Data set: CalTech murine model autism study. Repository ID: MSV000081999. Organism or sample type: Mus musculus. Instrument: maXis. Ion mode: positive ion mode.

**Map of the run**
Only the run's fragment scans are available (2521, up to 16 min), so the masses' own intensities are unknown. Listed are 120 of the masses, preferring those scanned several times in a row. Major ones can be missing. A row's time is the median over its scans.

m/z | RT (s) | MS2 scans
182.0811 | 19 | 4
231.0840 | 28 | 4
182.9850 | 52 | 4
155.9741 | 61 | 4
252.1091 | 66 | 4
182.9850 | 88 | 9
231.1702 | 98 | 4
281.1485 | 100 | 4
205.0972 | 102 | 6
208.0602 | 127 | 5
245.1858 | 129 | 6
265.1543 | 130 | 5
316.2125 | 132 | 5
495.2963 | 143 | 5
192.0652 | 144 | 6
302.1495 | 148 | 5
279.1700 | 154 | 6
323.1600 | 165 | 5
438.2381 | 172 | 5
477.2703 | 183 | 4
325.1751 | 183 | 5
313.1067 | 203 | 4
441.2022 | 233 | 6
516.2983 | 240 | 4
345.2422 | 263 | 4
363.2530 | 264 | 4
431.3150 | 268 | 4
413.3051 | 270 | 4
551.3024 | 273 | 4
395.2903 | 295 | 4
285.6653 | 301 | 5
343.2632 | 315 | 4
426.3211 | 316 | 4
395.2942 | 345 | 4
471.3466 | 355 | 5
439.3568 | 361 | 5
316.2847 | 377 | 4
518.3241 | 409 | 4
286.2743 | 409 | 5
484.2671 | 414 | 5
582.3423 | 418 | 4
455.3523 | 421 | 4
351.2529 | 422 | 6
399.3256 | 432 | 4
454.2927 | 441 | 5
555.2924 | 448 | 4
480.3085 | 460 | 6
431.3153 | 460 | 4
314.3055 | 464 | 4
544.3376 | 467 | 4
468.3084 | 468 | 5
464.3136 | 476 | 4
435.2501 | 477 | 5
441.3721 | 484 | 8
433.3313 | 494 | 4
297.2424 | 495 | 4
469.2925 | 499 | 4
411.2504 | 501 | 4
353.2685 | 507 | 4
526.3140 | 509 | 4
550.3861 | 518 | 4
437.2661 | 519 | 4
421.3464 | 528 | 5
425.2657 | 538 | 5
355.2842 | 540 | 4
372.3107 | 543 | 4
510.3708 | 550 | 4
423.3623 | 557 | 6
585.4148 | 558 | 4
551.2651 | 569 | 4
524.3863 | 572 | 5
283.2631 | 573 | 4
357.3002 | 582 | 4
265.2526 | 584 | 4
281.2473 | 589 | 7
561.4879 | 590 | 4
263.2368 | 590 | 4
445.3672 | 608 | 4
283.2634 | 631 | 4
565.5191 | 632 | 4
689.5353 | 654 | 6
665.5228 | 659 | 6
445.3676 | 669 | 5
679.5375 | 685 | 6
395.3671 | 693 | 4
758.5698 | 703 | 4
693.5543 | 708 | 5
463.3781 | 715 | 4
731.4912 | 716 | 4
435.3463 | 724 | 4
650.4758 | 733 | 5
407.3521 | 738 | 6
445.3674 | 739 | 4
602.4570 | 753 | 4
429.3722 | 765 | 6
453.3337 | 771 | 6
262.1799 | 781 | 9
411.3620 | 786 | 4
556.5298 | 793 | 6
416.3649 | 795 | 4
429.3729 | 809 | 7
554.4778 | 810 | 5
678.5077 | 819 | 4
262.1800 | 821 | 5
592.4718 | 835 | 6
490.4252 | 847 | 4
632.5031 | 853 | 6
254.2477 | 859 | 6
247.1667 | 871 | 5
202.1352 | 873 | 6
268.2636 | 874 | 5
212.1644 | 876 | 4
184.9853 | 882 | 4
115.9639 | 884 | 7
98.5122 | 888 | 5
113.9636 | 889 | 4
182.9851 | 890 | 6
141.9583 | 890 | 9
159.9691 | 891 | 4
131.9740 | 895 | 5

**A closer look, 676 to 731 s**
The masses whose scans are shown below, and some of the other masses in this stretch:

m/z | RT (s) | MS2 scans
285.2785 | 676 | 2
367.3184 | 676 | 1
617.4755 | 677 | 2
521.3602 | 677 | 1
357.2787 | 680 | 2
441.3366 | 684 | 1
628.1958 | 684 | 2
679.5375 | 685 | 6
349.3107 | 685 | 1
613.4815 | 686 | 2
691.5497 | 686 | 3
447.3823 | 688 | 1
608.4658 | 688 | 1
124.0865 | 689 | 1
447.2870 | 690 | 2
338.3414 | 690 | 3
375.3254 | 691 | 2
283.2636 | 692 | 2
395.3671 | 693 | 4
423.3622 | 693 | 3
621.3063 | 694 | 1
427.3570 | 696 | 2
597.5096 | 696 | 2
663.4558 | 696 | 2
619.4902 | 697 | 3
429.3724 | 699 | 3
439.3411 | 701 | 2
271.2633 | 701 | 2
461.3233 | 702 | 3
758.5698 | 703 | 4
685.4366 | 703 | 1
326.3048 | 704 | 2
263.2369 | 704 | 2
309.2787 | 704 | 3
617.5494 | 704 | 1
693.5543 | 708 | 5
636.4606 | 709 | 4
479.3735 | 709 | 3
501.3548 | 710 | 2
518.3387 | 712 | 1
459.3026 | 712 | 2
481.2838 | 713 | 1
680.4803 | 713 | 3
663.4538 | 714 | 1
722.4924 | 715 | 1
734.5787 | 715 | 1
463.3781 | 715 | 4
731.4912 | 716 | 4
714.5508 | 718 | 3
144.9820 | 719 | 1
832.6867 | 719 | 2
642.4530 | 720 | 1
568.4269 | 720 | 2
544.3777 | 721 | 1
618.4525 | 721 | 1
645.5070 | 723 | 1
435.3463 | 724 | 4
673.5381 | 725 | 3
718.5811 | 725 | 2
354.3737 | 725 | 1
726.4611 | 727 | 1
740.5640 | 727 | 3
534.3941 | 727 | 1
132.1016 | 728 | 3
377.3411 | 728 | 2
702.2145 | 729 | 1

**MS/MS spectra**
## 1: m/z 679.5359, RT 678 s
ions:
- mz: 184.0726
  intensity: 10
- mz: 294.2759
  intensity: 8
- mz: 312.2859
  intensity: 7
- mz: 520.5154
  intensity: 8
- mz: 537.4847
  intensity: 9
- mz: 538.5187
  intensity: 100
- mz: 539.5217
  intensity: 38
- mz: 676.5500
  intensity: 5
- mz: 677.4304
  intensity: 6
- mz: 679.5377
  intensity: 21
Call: The ion is C36H76N2O7P+. This scan alone may not settle the call.
Fragment ions:
- 184.0726: C5H15NO4P+
- 537.4847: C34H65O4+
- 538.5187: C34H68NO3+
- 679.5377: C36H76N2O7P+ precursor

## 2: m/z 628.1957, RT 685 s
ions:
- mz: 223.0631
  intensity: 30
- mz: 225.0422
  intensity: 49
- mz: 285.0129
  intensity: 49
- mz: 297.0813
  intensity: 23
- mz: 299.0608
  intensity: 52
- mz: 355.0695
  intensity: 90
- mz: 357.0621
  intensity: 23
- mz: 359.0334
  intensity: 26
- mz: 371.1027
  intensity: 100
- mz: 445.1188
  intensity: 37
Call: Likely siloxane background ion. This scan alone may not settle the call.

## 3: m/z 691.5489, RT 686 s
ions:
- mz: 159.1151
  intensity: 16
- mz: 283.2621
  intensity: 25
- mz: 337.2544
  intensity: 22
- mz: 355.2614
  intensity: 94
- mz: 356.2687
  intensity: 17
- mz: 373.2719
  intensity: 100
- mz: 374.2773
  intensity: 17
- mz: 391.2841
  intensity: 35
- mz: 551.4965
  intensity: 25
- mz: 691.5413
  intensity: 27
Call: Tentative composition C42H75O7+.
Fragment ions:
- 283.2621: C18H35O2+
- 355.2614: C24H35O2+
- 373.2719: C24H37O3+
- 391.2841: C24H39O4+

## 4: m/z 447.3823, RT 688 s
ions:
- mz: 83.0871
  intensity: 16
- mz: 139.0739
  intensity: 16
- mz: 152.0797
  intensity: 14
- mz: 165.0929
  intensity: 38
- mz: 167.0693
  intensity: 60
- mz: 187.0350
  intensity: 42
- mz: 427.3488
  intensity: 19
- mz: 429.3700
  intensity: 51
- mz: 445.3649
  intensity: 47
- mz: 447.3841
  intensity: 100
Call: Tentative composition C29H51O3+.

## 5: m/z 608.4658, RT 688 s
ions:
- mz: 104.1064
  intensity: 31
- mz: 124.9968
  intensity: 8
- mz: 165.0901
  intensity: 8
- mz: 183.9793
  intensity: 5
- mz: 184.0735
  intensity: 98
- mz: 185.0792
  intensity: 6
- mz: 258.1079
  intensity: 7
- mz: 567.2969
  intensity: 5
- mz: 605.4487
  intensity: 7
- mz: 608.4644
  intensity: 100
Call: Lipid: LPC 24:0 (C32H66NO7P, [M+H]+).
Fragment ions:
- 104.1064: C5H14NO+
- 165.0901: C10H13O2+
- 184.0735: C5H15NO4P+
- 608.4644: C32H67NO7P+ precursor

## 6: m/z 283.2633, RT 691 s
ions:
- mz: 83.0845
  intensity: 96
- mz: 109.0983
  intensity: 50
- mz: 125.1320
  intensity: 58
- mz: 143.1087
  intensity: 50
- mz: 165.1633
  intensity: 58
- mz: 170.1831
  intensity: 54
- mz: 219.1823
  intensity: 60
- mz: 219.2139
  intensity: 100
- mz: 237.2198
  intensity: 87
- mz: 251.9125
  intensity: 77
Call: Fragments with one fitting formula: 165.1633 C12H21+, 125.1320 C9H17+.

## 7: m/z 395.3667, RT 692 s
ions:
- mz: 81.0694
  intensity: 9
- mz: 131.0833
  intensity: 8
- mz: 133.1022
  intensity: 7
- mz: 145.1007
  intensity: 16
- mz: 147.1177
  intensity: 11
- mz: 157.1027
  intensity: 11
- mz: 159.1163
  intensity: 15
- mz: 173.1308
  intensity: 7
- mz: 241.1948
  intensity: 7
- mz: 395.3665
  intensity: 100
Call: Tentative composition C29H47+.

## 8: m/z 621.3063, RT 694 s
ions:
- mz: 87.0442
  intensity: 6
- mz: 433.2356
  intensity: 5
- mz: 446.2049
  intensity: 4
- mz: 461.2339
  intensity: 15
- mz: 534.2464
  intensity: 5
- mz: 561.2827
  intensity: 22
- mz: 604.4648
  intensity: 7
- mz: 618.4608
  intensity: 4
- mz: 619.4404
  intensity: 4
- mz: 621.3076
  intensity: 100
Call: Tentative composition C37H41N4O5+.

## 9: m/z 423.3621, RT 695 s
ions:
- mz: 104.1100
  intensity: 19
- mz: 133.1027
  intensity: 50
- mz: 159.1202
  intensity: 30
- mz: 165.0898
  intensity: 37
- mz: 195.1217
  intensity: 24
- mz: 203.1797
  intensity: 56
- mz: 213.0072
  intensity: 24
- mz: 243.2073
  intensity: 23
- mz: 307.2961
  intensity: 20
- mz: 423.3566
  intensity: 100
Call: No annotation.

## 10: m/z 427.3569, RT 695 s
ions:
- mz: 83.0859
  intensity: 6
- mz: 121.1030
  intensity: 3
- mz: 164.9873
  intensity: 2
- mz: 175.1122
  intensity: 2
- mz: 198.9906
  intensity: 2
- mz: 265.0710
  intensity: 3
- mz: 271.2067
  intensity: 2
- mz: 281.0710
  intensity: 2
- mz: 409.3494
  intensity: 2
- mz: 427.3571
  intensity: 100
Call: The ion is C29H47O2+.

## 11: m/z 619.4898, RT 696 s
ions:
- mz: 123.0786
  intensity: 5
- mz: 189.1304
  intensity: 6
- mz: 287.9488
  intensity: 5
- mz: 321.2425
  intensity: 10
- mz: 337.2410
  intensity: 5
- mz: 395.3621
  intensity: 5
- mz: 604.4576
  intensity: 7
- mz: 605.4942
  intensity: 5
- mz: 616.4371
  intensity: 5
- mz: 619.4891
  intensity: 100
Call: Tentative composition C36H68NaO6+. This scan alone may not settle the call.

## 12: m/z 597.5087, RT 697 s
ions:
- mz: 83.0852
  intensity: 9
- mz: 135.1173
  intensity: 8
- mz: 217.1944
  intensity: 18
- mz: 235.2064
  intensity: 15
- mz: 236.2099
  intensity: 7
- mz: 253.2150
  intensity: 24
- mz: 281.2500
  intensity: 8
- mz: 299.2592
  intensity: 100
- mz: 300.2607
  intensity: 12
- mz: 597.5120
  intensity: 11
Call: Tentative composition C36H69O6+. Another ion of the same compound would help confirm this.

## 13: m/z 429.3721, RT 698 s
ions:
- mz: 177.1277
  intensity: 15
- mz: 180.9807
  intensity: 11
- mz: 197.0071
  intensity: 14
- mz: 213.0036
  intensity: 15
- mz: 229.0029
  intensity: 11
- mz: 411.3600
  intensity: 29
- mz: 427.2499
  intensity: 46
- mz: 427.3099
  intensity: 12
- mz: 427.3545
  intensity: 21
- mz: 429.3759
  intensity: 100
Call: Neutral losses: H2O to 411.3600.

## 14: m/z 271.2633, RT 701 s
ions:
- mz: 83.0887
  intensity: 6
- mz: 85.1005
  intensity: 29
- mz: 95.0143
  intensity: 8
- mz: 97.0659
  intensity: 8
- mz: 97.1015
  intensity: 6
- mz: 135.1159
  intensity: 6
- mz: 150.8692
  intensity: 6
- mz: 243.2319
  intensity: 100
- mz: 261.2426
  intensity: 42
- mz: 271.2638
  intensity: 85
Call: C17H35O2+; most likely C17H34O2 as [M+H]+. No structure assigned.
Ranked candidates for C17H34O2 [M+H]+:
- 0.43 Ethyl pentadecanoate, CCCCCCCCCCCCCCC(=O)OCC
- 0.57 not listed
Fragment ions:
- 85.1005: C6H13+
- 97.1015: C7H13+
- 135.1159: C10H15+
- 243.2319: C15H31O2+ loss of C2H4
- 271.2638: C17H35O2+ precursor

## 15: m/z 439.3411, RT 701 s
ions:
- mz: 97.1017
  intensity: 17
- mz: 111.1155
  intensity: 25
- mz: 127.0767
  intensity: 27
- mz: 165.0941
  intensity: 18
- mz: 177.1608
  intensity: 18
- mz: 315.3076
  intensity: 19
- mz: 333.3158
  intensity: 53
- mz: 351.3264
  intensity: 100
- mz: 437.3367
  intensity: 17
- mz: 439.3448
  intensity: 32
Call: Tentative composition C26H47O5+.

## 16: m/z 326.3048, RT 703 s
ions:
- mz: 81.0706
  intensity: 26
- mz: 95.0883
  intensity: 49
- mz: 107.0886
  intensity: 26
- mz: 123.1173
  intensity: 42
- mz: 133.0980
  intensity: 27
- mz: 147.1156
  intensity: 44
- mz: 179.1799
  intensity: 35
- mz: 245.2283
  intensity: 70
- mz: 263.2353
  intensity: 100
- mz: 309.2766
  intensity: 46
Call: The ion is C20H40NO2+.

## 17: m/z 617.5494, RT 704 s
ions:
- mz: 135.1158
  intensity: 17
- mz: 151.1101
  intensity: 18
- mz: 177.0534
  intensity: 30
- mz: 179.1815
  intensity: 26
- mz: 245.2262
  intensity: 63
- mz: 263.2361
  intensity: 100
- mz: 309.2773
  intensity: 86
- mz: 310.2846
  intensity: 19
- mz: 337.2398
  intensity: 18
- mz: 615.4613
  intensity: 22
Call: Tentatively the lipid FA 18:2 ethyl ester (C20H36O2, [2M+H]+). Another ion of the same compound would help confirm this.
Fragment ions:
- 135.1158: C10H15+
- 177.0534: C10H9O3+
- 245.2262: C18H29+
- 263.2361: C18H31O+
- 309.2773: C20H37O2+

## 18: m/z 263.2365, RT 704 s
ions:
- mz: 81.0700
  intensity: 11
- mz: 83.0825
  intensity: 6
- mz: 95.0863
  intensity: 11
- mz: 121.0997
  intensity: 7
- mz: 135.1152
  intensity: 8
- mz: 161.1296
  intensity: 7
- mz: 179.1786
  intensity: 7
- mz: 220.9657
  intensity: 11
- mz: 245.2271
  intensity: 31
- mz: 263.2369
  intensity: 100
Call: The ion is C18H31O+.

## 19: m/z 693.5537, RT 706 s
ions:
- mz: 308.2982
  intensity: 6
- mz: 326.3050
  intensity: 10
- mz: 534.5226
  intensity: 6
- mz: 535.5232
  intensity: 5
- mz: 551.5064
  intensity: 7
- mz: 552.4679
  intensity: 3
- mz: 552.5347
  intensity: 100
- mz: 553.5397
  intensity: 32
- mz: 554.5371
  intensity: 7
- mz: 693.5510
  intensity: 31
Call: Likely the lipid PE-Cer 35:0;O3 (C37H77N2O7P, [M+H]+).
Fragment ions:
- 326.3050: C20H40NO2+
- 534.5226: C35H68NO2+
- 552.5347: C35H70NO3+

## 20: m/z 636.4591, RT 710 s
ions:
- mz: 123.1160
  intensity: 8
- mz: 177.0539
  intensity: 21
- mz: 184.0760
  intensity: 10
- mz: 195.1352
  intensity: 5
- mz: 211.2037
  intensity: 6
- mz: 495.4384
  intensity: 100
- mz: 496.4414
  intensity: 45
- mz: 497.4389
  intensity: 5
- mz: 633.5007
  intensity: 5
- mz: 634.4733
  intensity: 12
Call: The ion is C33H67NO8P+. Class: Glycerophospholipids.
Fragment ions:
- 123.1160: C9H15+
- 177.0539: C10H9O3+
- 184.0760: C12H10NO+
- 495.4384: C31H59O4+

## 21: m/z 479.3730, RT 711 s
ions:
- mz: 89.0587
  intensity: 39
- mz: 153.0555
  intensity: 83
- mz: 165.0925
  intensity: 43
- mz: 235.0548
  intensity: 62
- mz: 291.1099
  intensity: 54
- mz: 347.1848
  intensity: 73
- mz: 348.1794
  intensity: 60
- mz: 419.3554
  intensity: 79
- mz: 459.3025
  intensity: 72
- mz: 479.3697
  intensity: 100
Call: Tentative composition C29H51O5+. Much of the strong signal is not assigned to this ion.

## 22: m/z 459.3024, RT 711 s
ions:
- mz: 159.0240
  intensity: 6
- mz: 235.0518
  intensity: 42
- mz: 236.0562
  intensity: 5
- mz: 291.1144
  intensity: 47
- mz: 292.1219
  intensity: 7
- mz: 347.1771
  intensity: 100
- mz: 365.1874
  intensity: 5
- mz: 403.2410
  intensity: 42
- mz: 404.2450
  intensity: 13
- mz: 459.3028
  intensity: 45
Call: C28H44O3P+; most likely C28H43O3P as [M+H]+. No structure assigned. Class: Benzene and substituted derivatives.
Ranked candidates for C28H43O3P [M+H]+:
- 0.49 bis(2,4-ditert-butylphenyl) hydrogen phosphite, CC(C)(C)c1ccc(OP(O)Oc2ccc(C(C)(C)C)cc2C(C)(C)C)c(C(C)(C)C)c1
- 0.03 bis(3,5-ditert-butylphenyl) hydrogen phosphite, CC(C)(C)c1cc(OP(O)Oc2cc(C(C)(C)C)cc(C(C)(C)C)c2)cc(C(C)(C)C)c1
- 0.03 bis(3,4-ditert-butylphenyl) hydrogen phosphite, CC(C)(C)c1ccc(OP(O)Oc2ccc(C(C)(C)C)c(C(C)(C)C)c2)cc1C(C)(C)C
- 0.45 not listed
Fragment ions:
- 235.0518: C12H12O3P+
- 291.1144: C16H20O3P+
- 347.1771: C20H28O3P+
- 459.3028: C28H44O3P+ precursor

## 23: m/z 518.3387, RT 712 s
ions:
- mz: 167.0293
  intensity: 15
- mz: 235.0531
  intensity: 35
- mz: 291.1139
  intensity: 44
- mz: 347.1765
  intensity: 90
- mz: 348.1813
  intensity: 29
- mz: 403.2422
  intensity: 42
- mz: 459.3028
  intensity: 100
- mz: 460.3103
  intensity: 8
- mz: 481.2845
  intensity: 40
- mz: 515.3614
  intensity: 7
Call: Tentative composition C30H49NO4P+.
Fragment ions:
- 291.1139: C16H20O3P+
- 347.1765: C20H28O3P+
- 459.3028: C28H44O3P+ loss of C2H5NO

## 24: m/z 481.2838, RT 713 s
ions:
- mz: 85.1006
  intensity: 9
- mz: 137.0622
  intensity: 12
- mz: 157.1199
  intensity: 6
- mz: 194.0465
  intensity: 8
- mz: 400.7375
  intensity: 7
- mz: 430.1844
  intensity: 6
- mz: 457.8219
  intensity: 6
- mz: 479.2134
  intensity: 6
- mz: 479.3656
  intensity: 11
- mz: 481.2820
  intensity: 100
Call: Appears at about the same time as scan 22, and the two masses fit one molecule, C28H43O3P, as [M+H]+ there and [M+Na]+ here. The ion is then C28H43NaO3P+.

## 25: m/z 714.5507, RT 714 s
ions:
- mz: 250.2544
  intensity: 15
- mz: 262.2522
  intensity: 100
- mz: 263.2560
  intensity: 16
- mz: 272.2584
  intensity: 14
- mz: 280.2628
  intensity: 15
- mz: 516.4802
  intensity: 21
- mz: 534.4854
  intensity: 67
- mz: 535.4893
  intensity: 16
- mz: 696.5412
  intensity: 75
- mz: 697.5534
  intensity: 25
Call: Tentatively the lipid HexCer 34:2;O3 (C40H75NO9, [M+H]+).
Fragment ions:
- 262.2522: C18H32N+
- 272.2584: C16H34NO2+
- 280.2628: C18H34NO+
- 534.4854: C34H64NO3+
- 696.5412: C40H74NO8+ loss of H2O

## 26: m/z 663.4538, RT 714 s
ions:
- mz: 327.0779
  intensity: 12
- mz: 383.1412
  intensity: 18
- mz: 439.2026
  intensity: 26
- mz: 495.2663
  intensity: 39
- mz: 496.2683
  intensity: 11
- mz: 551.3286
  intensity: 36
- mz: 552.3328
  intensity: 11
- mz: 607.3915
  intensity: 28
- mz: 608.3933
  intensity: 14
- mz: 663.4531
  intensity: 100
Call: Tris(2,4-di-tert-butylphenyl)phosphate, C42H63O4P, [M+H]+, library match (level 2). SMILES CC(C)(C)c1ccc(OP(=O)(Oc2ccc(C(C)(C)C)cc2C(C)(C)C)Oc2ccc(C(C)(C)C)cc2C(C)(C)C)c(C(C)(C)C)c1.
Fragment ions:
- 327.0779: C18H16O4P+
- 383.1412: C22H24O4P+
- 439.2026: C26H32O4P+
- 495.2663: C30H40O4P+
- 551.3286: C34H48O4P+
- 607.3915: C38H56O4P+ loss of C4H8
- 663.4531: C42H64O4P+ precursor

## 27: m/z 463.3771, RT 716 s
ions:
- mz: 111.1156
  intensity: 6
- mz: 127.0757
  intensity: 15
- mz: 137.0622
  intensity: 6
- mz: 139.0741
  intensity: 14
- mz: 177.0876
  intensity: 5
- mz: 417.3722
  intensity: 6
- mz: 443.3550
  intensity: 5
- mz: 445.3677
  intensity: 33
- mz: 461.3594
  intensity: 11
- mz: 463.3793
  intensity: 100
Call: Tentative composition C29H51O4+.

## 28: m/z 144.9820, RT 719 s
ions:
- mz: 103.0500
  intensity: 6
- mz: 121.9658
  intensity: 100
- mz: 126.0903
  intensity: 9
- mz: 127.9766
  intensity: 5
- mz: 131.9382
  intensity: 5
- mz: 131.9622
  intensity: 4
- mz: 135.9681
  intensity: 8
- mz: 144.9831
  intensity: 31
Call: Likely inorganic or metal-containing ion.

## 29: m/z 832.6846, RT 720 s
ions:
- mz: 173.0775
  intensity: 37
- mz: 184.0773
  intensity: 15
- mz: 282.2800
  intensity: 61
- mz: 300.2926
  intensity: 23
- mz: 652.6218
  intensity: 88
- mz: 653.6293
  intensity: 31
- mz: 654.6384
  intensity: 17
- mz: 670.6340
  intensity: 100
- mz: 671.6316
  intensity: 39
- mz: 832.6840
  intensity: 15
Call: C47H94NO10+; most likely C47H93NO10 as [M+H]+. No structure assigned. Class: Sphingolipids.
Fragment ions:
- 652.6218: C41H82NO4+
- 654.6384: C41H84NO4+
- 670.6340: C41H84NO5+
- 671.6316: C45H83O3+
- 832.6840: C47H94NO10+ precursor

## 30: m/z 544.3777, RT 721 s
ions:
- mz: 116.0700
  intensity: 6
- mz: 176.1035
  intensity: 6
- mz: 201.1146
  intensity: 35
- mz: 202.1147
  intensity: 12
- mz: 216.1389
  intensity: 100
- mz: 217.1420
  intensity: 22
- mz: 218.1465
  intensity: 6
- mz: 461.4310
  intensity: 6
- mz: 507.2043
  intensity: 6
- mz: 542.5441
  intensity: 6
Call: Fragments with one fitting formula: 116.0700 C5H10NO2+.

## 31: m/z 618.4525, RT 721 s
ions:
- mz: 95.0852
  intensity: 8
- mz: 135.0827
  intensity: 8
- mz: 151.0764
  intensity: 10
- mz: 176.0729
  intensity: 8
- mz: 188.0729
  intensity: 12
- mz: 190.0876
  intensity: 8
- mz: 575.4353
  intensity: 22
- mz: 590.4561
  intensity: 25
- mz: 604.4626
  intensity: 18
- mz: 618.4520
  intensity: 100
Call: Neutral losses: CO to 590.4561. Fragments with one fitting formula: 95.0852 C7H11+.

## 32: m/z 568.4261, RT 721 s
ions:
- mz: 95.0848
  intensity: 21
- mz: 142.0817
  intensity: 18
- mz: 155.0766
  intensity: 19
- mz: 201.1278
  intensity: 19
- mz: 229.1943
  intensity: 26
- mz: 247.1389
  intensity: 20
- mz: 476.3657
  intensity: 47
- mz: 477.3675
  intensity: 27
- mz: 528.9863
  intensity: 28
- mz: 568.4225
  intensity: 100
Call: Fragments with one fitting formula: 95.0848 C7H11+.

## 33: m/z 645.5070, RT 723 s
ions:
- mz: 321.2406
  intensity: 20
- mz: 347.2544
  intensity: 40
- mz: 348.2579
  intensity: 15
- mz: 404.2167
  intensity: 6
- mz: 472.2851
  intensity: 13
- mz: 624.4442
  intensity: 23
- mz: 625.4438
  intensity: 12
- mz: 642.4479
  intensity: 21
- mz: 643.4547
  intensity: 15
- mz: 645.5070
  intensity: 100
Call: Tentative composition C38H70NaO6+.

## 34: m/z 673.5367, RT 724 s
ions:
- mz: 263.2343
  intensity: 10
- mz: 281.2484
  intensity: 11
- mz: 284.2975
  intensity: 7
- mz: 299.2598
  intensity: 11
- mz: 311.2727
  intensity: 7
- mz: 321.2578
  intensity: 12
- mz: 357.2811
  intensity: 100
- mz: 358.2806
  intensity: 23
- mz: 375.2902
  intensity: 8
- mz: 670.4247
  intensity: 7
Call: Tentative composition C42H73O6+. This scan alone may not settle the call.

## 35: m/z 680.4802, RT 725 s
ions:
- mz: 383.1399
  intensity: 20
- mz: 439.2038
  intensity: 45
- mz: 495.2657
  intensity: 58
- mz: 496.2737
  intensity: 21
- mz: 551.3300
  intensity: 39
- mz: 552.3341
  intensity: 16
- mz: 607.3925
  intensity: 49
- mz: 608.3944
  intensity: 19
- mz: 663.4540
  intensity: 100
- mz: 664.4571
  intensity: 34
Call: Elutes with scan 26, and the two masses fit one molecule, C42H63O4P, as [M+H]+ there and [M+NH4]+ here. [M+NH4]+ of C42H63O4P; probably Tris(2,4-di-tert-butylphenyl)phosphate, CC(C)(C)c1ccc(OP(=O)(Oc2ccc(C(C)(C)C)cc2C(C)(C)C)Oc2ccc(C(C)(C)C)cc2C(C)(C)C)c(C(C)(C)C)c1 or a near isomer.
Ranked candidates for C42H63O4P [M+NH4]+:
- 0.39 Tris(2,4-di-tert-butylphenyl)phosphate, CC(C)(C)c1ccc(OP(=O)(Oc2ccc(C(C)(C)C)cc2C(C)(C)C)Oc2ccc(C(C)(C)C)cc2C(C)(C)C)c(C(C)(C)C)c1
- 0.61 not listed
Fragment ions:
- 383.1399: C22H24O4P+
- 439.2038: C26H32O4P+
- 495.2657: C30H40O4P+
- 496.2737: C30H41O4P+•
- 607.3925: C38H56O4P+ loss of C4H11N
- 663.4540: C42H64O4P+ loss of NH3

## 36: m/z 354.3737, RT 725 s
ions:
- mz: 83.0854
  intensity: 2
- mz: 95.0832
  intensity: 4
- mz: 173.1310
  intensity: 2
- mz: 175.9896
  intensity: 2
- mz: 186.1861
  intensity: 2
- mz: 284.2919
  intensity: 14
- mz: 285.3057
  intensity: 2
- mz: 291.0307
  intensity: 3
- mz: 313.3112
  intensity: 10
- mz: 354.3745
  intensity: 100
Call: The ion is C23H48NO+. This scan alone may not settle the call.

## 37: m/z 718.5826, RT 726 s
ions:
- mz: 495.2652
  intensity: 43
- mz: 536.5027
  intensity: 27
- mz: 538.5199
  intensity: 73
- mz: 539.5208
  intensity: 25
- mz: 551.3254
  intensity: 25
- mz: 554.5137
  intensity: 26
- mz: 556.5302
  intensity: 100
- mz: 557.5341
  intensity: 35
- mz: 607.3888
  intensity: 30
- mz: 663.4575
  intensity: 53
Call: [M+H]+ of HexCer 34:0;O3, C40H79NO9.

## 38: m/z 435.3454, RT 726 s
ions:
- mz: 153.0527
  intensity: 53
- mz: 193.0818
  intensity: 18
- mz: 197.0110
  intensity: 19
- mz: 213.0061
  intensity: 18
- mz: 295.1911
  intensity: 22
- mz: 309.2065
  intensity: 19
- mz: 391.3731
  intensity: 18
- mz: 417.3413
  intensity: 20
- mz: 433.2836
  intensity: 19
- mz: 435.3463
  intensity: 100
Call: Tentative composition C27H47O4+. This scan alone may not settle the call. Much of the strong signal is not assigned to this ion.

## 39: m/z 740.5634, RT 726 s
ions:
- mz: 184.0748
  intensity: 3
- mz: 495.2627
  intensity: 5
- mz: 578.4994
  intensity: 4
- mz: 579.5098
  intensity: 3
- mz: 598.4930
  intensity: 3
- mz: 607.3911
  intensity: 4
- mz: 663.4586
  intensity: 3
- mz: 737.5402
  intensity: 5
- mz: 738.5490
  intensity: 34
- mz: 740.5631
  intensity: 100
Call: Comes out with scan 37, and the two masses fit one molecule, C40H79NO9, as [M+H]+ there and [M+Na]+ here. That would make the ion C40H79NNaO9+.

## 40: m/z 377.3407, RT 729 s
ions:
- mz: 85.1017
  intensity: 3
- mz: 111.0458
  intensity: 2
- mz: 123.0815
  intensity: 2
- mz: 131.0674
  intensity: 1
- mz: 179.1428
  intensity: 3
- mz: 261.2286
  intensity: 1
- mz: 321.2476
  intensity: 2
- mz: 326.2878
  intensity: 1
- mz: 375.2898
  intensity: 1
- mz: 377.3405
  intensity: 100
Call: Tentative composition C25H45O2+. This scan alone may not settle the call.

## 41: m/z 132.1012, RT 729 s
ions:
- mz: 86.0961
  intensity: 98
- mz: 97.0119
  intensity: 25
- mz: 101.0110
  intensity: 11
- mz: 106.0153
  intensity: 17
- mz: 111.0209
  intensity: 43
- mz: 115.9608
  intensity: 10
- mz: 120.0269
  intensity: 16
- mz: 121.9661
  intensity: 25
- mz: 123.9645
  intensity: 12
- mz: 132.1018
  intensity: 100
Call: C6H14NO2+; most likely C6H13NO2 as [M+H]+. No structure assigned.

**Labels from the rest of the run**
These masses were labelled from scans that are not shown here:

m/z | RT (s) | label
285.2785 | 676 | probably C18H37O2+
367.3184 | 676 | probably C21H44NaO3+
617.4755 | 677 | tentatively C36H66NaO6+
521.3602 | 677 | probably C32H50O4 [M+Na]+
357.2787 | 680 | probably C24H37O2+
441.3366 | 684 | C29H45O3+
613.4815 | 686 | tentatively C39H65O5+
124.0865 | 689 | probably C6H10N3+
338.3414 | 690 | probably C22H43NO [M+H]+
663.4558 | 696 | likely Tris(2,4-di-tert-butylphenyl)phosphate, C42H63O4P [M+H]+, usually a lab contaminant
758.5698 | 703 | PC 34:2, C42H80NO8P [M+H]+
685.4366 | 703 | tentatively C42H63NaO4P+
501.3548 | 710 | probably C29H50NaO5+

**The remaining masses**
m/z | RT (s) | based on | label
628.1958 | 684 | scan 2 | probably a siloxane background ion
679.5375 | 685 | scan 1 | probably C36H76N2O7P+
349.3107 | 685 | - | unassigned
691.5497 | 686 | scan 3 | tentatively C42H75O7+
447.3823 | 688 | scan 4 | tentatively C29H51O3+
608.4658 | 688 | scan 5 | LPC 24:0, C32H66NO7P [M+H]+
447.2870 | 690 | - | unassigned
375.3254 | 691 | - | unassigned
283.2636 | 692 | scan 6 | unassigned
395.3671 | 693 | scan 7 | tentatively C29H47+
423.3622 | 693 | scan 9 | unassigned
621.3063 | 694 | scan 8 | tentatively C37H41N4O5+
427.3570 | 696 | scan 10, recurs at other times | probably C29H47O2+ (perhaps background, or a peak's tail)
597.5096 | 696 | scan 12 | tentatively C36H69O6+
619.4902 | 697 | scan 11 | tentatively C36H68NaO6+
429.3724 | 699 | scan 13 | unassigned
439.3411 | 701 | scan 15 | tentatively C26H47O5+
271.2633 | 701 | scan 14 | probably C17H34O2 [M+H]+
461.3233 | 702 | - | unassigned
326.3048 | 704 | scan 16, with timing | probably [M+NH4]+ of the molecule that gives 617.5494 (tentatively FA 18:2 ethyl ester)
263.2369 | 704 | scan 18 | probably C18H31O+
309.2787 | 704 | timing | probably [M+H]+ of the molecule that gives 617.5494 (tentatively FA 18:2 ethyl ester)
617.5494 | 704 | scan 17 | tentatively FA 18:2 ethyl ester, C20H36O2 [2M+H]+
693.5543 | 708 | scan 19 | likely PE-Cer 35:0;O3, C37H77N2O7P [M+H]+
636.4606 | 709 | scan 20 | C33H67NO8P+
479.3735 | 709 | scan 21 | tentatively C29H51O5+ (the spectrum may be mixed)
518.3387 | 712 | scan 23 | tentatively C30H49NO4P+
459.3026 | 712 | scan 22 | probably C28H43O3P [M+H]+
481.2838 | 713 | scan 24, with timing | probably [M+Na]+ of the molecule that gives 459.3026 (C28H43O3P)
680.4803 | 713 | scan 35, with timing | probably [M+NH4]+ of the molecule that gives 663.4538 (putatively Tris(2,4-di-tert-butylphenyl)phosphate), usually a lab contaminant
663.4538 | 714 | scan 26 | putatively Tris(2,4-di-tert-butylphenyl)phosphate, C42H63O4P [M+H]+, usually a lab contaminant
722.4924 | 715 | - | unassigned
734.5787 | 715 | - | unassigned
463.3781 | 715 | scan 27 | tentatively C29H51O4+
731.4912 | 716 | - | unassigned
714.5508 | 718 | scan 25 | tentatively HexCer 34:2;O3, C40H75NO9 [M+H]+
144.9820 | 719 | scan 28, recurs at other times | probably an inorganic or metal-containing ion (perhaps background, or a peak's tail)
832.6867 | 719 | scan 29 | probably C47H93NO10 [M+H]+
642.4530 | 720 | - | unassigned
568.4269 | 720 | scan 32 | unassigned
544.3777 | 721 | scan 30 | unassigned
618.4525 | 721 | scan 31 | unassigned
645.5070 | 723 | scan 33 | tentatively C38H70NaO6+
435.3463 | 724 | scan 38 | tentatively C27H47O4+ (the spectrum may be mixed)
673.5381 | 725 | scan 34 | tentatively C42H73O6+
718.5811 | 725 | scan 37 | likely HexCer 34:0;O3, C40H79NO9 [M+H]+
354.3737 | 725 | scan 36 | probably C23H48NO+
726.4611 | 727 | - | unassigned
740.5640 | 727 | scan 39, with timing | probably [M+Na]+ of the molecule that gives 718.5811 (likely HexCer 34:0;O3)
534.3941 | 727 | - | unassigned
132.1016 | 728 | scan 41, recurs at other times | probably C6H13NO2 [M+H]+ (perhaps background, or a peak's tail)
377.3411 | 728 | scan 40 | tentatively C25H45O2+
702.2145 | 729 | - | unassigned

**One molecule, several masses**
- At 704 s, 3 masses probably come from one molecule, tentatively FA 18:2 ethyl ester (C20H36O2): 617.5494 [2M+H]+, 309.2787 [M+H]+ and 326.3048 [M+NH4]+.
- At 712 s, 2 masses probably come from one molecule, C28H43O3P: 459.3026 [M+H]+ and 481.2838 [M+Na]+.
- At 714 s, 2 masses probably come from one molecule, putatively Tris(2,4-di-tert-butylphenyl)phosphate (C42H63O4P), usually a lab contaminant: 663.4538 [M+H]+ and 680.4803 [M+NH4]+.
- At 725 s, 2 masses probably come from one molecule, likely HexCer 34:0;O3 (C40H79NO9): 718.5811 [M+H]+ and 740.5640 [M+Na]+.